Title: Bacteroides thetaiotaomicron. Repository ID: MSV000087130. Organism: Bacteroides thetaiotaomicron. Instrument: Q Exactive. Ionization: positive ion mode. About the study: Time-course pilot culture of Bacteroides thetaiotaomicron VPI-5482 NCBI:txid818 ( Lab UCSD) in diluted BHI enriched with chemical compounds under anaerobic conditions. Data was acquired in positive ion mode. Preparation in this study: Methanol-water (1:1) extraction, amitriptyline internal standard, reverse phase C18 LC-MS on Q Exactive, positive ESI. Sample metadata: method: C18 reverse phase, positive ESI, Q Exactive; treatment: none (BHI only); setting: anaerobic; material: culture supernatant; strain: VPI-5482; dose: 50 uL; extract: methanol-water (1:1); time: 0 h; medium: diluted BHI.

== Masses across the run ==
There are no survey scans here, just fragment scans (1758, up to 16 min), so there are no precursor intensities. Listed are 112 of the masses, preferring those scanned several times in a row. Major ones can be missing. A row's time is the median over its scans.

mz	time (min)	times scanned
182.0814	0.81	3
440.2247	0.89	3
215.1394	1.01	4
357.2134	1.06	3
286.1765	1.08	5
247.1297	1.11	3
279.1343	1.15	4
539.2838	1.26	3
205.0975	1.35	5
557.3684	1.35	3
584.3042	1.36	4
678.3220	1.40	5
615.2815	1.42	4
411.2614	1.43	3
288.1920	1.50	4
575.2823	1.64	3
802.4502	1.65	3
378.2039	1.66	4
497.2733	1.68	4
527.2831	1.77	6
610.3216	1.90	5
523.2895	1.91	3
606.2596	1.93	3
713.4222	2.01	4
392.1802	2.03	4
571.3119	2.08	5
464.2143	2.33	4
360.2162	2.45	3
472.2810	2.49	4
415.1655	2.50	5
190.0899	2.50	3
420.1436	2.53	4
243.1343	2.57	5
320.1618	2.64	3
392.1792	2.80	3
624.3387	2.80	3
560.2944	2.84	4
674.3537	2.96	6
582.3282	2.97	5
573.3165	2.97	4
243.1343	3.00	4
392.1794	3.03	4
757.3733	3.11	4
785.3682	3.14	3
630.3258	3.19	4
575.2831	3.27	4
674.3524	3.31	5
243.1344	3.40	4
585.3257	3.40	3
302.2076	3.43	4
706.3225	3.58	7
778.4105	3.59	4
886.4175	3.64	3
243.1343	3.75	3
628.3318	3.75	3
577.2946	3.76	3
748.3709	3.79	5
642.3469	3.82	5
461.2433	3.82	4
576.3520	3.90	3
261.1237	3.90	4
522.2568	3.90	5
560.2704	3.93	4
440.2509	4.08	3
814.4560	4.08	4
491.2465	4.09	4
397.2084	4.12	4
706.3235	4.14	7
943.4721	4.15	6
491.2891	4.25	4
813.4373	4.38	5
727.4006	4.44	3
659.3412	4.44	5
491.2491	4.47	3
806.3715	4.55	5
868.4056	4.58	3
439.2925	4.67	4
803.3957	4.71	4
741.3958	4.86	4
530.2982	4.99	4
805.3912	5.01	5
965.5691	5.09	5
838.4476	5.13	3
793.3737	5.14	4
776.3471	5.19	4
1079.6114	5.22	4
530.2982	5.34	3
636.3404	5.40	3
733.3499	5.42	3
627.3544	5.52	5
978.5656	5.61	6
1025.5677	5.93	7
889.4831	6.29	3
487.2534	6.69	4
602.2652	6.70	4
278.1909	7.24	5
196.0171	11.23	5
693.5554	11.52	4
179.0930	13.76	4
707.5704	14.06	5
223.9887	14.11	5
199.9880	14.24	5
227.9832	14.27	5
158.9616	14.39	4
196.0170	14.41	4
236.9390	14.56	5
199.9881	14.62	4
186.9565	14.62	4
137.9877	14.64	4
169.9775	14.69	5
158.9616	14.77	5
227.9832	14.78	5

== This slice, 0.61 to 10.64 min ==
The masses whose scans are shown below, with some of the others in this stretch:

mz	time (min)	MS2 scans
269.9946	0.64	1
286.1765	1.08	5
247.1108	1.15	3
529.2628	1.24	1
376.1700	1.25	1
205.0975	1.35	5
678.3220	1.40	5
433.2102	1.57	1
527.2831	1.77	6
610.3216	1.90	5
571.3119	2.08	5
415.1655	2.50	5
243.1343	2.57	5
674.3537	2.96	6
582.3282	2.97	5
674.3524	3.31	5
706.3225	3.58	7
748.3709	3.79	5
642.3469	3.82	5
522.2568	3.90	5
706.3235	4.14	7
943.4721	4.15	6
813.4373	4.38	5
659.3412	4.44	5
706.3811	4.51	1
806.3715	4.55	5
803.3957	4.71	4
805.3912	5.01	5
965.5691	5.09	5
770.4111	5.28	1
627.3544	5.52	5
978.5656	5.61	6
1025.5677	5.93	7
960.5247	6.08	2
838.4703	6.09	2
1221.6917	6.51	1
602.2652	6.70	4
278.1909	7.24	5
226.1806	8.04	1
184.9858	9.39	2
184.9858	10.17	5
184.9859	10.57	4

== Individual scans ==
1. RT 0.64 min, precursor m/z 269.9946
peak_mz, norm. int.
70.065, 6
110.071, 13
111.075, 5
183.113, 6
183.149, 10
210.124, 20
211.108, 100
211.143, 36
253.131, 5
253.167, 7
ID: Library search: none. No confident formula.

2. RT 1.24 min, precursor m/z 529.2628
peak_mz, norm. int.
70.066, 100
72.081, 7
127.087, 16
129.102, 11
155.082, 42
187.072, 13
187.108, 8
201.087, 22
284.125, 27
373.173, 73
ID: Likely formula C22H36N6O9 ([M+H]+, ion C22H37N6O9+).
Peak assignments: 70.066 C4H8N+; 72.081 C4H10N+; 127.087 C6H11N2O+; 129.102 C6H13N2O+; 155.082 C7H11N2O2+; 187.072 C7H11N2O4+; 187.108 C8H15N2O3+; 201.087 C8H13N2O4+; 284.125 C12H18N3O5+; 373.173 C15H25N4O7+

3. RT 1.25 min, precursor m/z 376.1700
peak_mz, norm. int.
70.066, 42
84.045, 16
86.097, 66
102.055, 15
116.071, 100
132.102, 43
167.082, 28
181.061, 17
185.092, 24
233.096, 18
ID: Likely formula C15H25N3O8 ([M+H]+, ion C15H26N3O8+). A better scan would help confirm this.
Peak assignments: 70.066 C4H8N+; 84.045 C4H6NO+; 86.097 C5H12N+; 102.055 C4H8NO2+; 116.071 C5H10NO2+; 132.102 C6H14NO2+; 167.082 C8H11N2O2+; 181.061 C8H9N2O3+; 185.092 C8H13N2O3+
Structure candidates for C15H25N3O8 [M+H]+, most likely first: Glu-Asp-Ile, CCC(C)C(NC(=O)C(CC(=O)O)NC(=O)C(N)CCC(=O)O)C(=O)O: 0.20; Glu-Asp-Leu, CC(C)CC(NC(=O)C(CC(=O)O)NC(=O)C(N)CCC(=O)O)C(=O)O: 0.06; none of these: 0.74

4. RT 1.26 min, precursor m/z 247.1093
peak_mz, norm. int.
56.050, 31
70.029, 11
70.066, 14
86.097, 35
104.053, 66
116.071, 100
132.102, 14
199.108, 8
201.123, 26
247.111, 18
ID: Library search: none. No confident formula. By mass alone: 132.102 C6H14NO2+, 116.071 C5H10NO2+, 70.066 C4H8N+, 70.029 C3H4NO+, 56.050 C3H6N+.

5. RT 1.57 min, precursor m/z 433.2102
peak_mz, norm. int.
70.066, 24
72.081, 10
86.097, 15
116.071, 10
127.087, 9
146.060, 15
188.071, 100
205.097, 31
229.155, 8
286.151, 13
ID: [M+H]+ of C21H28N4O6; a weak lead is CCC(C)C(N)C(=O)NC(CC(=O)O)C(=O)NC(Cc1c[nH]c2ccccc12)C(=O)O or something close to it.
Peak assignments: 70.066 C4H8N+; 72.081 C4H10N+; 86.097 C5H12N+; 116.071 C5H10NO2+; 127.087 C6H11N2O+; 146.060 C9H8NO+; 188.071 C11H10NO2+; 205.097 C11H13N2O2+; 229.155 C11H21N2O3+; 286.151 C13H22N2O5+•

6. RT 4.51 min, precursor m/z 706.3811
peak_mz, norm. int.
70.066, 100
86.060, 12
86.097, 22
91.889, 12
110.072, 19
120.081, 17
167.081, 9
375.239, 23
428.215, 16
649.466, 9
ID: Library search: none. No confident formula. By mass alone: 120.081 C8H10N+, 86.097 C5H12N+, 86.060 C4H8NO+, 70.066 C4H8N+. Possible markers: 120.081 (phenylalanine immonium), 86.097 (leucine or isoleucine immonium), 70.066 (proline immonium).

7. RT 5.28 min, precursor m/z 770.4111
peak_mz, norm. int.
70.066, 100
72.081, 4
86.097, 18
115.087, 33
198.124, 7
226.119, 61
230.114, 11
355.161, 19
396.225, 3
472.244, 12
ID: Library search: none. No confident formula. By mass alone: 115.087 C5H11N2O+, 86.097 C5H12N+, 70.066 C4H8N+. Possible markers: 86.097 (leucine or isoleucine immonium), 70.066 (proline immonium).

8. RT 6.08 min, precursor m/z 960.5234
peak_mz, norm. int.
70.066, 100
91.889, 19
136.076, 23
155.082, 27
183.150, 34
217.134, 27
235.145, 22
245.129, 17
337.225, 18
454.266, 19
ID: Likely formula C49H69N9O11 ([M+H]+, ion C49H70N9O11+). Class: Carboxylic acids and derivatives.
Peak assignments: 70.066 C4H8N+; 136.076 C8H10NO+; 155.082 C7H11N2O2+; 183.150 C10H19N2O+; 217.134 C13H17N2O+; 235.145 C13H19N2O2+; 245.129 C14H17N2O2+; 337.225 C17H29N4O3+

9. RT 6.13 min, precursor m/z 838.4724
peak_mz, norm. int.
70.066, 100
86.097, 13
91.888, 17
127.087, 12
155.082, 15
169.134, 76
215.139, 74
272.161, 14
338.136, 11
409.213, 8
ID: Tentative composition C38H64N9O12+. A better scan would help confirm this.
Peak assignments: 70.066 C4H8N+; 86.097 C5H12N+; 127.087 C6H11N2O+; 155.082 C7H11N2O2+; 169.134 C9H17N2O+; 215.139 C10H19N2O3+
Structure candidates for C38H60N8O12 [M+NH4]+, most likely first: CC(C)CC(NC(=O)C(NC(=O)C1CCCN1C(=O)C(CCC(=O)O)NC(=O)C1CCC(=O)N1)C(C)C)C(=O)NCC(=O)N1CCCC1C(=O)NC(C(=O)O)C(C)C (in silico): 0.14; none of these: 0.86

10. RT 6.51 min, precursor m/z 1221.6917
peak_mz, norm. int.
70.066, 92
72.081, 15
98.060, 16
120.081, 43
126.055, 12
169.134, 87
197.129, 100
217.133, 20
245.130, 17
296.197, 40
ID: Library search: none. No confident formula. By mass alone: 169.134 C9H17N2O+, 126.055 C6H8NO2+, 120.081 C8H10N+, 98.060 C5H8NO+, 72.081 C4H10N+, 70.066 C4H8N+. Possible markers: 120.081 (phenylalanine immonium), 70.066 (proline immonium).

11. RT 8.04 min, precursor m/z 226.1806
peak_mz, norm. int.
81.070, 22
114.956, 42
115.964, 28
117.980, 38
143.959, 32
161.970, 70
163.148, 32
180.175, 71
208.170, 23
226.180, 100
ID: Tentative composition C13H24NO2+.
Peak assignments: 81.070 C6H9+; 163.148 C12H19+ (CH5NO2 lost); 180.175 C12H22N+ (CH2O2 lost); 208.170 C13H22NO+ (H2O lost); 226.180 C13H24NO2+ precursor
Structure candidates for C13H25NO3 [M+H-H2O]+, most likely first: 13-amino-13-oxotridecanoic acid, NC(=O)CCCCCCCCCCCC(=O)O (in silico): 0.11; none of these: 0.89

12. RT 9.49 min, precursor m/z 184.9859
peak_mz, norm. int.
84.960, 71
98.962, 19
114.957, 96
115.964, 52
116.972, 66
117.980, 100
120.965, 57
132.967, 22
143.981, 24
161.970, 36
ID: Reads as inorganic or metal-containing ion.

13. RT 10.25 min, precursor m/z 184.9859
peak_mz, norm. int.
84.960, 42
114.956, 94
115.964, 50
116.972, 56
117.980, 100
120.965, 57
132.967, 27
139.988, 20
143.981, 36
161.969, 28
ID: Reads as inorganic or metal-containing ion.

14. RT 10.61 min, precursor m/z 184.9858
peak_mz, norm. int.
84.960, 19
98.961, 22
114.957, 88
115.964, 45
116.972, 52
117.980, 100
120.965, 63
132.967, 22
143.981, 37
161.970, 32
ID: Reads as inorganic or metal-containing ion.

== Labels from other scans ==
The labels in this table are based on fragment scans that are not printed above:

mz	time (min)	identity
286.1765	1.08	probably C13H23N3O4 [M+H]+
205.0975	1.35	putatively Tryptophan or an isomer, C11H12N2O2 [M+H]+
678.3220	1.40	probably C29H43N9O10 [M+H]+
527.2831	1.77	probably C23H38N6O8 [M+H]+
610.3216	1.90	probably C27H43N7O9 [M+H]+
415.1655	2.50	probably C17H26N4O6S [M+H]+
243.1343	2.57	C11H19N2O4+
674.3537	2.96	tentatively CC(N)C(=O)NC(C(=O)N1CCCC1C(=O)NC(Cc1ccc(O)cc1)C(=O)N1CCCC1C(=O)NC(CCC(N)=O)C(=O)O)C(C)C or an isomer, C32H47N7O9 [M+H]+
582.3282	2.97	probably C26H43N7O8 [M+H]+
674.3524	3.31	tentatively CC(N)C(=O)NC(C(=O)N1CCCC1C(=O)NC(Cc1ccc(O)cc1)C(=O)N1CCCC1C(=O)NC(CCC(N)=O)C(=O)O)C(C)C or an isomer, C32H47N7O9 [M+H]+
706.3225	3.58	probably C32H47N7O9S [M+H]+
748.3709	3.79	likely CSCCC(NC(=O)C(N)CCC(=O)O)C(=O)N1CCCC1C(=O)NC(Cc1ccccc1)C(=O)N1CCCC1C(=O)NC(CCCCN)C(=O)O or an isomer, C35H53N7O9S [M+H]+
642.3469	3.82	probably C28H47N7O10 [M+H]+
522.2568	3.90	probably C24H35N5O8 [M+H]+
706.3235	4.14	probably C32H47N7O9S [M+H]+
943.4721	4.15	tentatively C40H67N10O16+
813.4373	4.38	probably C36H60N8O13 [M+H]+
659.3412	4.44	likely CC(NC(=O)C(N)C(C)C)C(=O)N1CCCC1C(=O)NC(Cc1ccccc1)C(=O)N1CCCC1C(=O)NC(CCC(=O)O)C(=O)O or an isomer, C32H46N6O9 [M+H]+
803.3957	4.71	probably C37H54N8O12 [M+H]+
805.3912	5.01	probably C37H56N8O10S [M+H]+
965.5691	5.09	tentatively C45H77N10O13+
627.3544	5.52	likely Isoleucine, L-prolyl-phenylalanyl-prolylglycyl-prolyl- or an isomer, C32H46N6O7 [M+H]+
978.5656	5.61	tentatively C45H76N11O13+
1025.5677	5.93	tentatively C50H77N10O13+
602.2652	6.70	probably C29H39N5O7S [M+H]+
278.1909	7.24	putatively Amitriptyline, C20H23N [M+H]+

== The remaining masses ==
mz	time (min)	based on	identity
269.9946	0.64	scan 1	no label
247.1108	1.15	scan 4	no label
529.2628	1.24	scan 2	probably C22H36N6O9 [M+H]+
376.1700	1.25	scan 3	probably C15H25N3O8 [M+H]+
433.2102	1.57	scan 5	tentatively CCC(C)C(N)C(=O)NC(CC(=O)O)C(=O)NC(Cc1c[nH]c2ccccc12)C(=O)O or an isomer, C21H28N4O6 [M+H]+
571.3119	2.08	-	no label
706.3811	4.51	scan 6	no label
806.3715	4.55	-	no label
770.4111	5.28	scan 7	no label
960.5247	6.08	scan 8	probably C49H69N9O11 [M+H]+
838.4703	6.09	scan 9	tentatively C38H64N9O12+
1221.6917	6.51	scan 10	no label
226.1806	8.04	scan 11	tentatively C13H24NO2+
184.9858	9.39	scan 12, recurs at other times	probably an inorganic or metal-containing ion (perhaps background, or a peak's tail)
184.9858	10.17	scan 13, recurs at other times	probably an inorganic or metal-containing ion (perhaps background, or a peak's tail)
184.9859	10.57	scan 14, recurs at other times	probably an inorganic or metal-containing ion (perhaps background, or a peak's tail)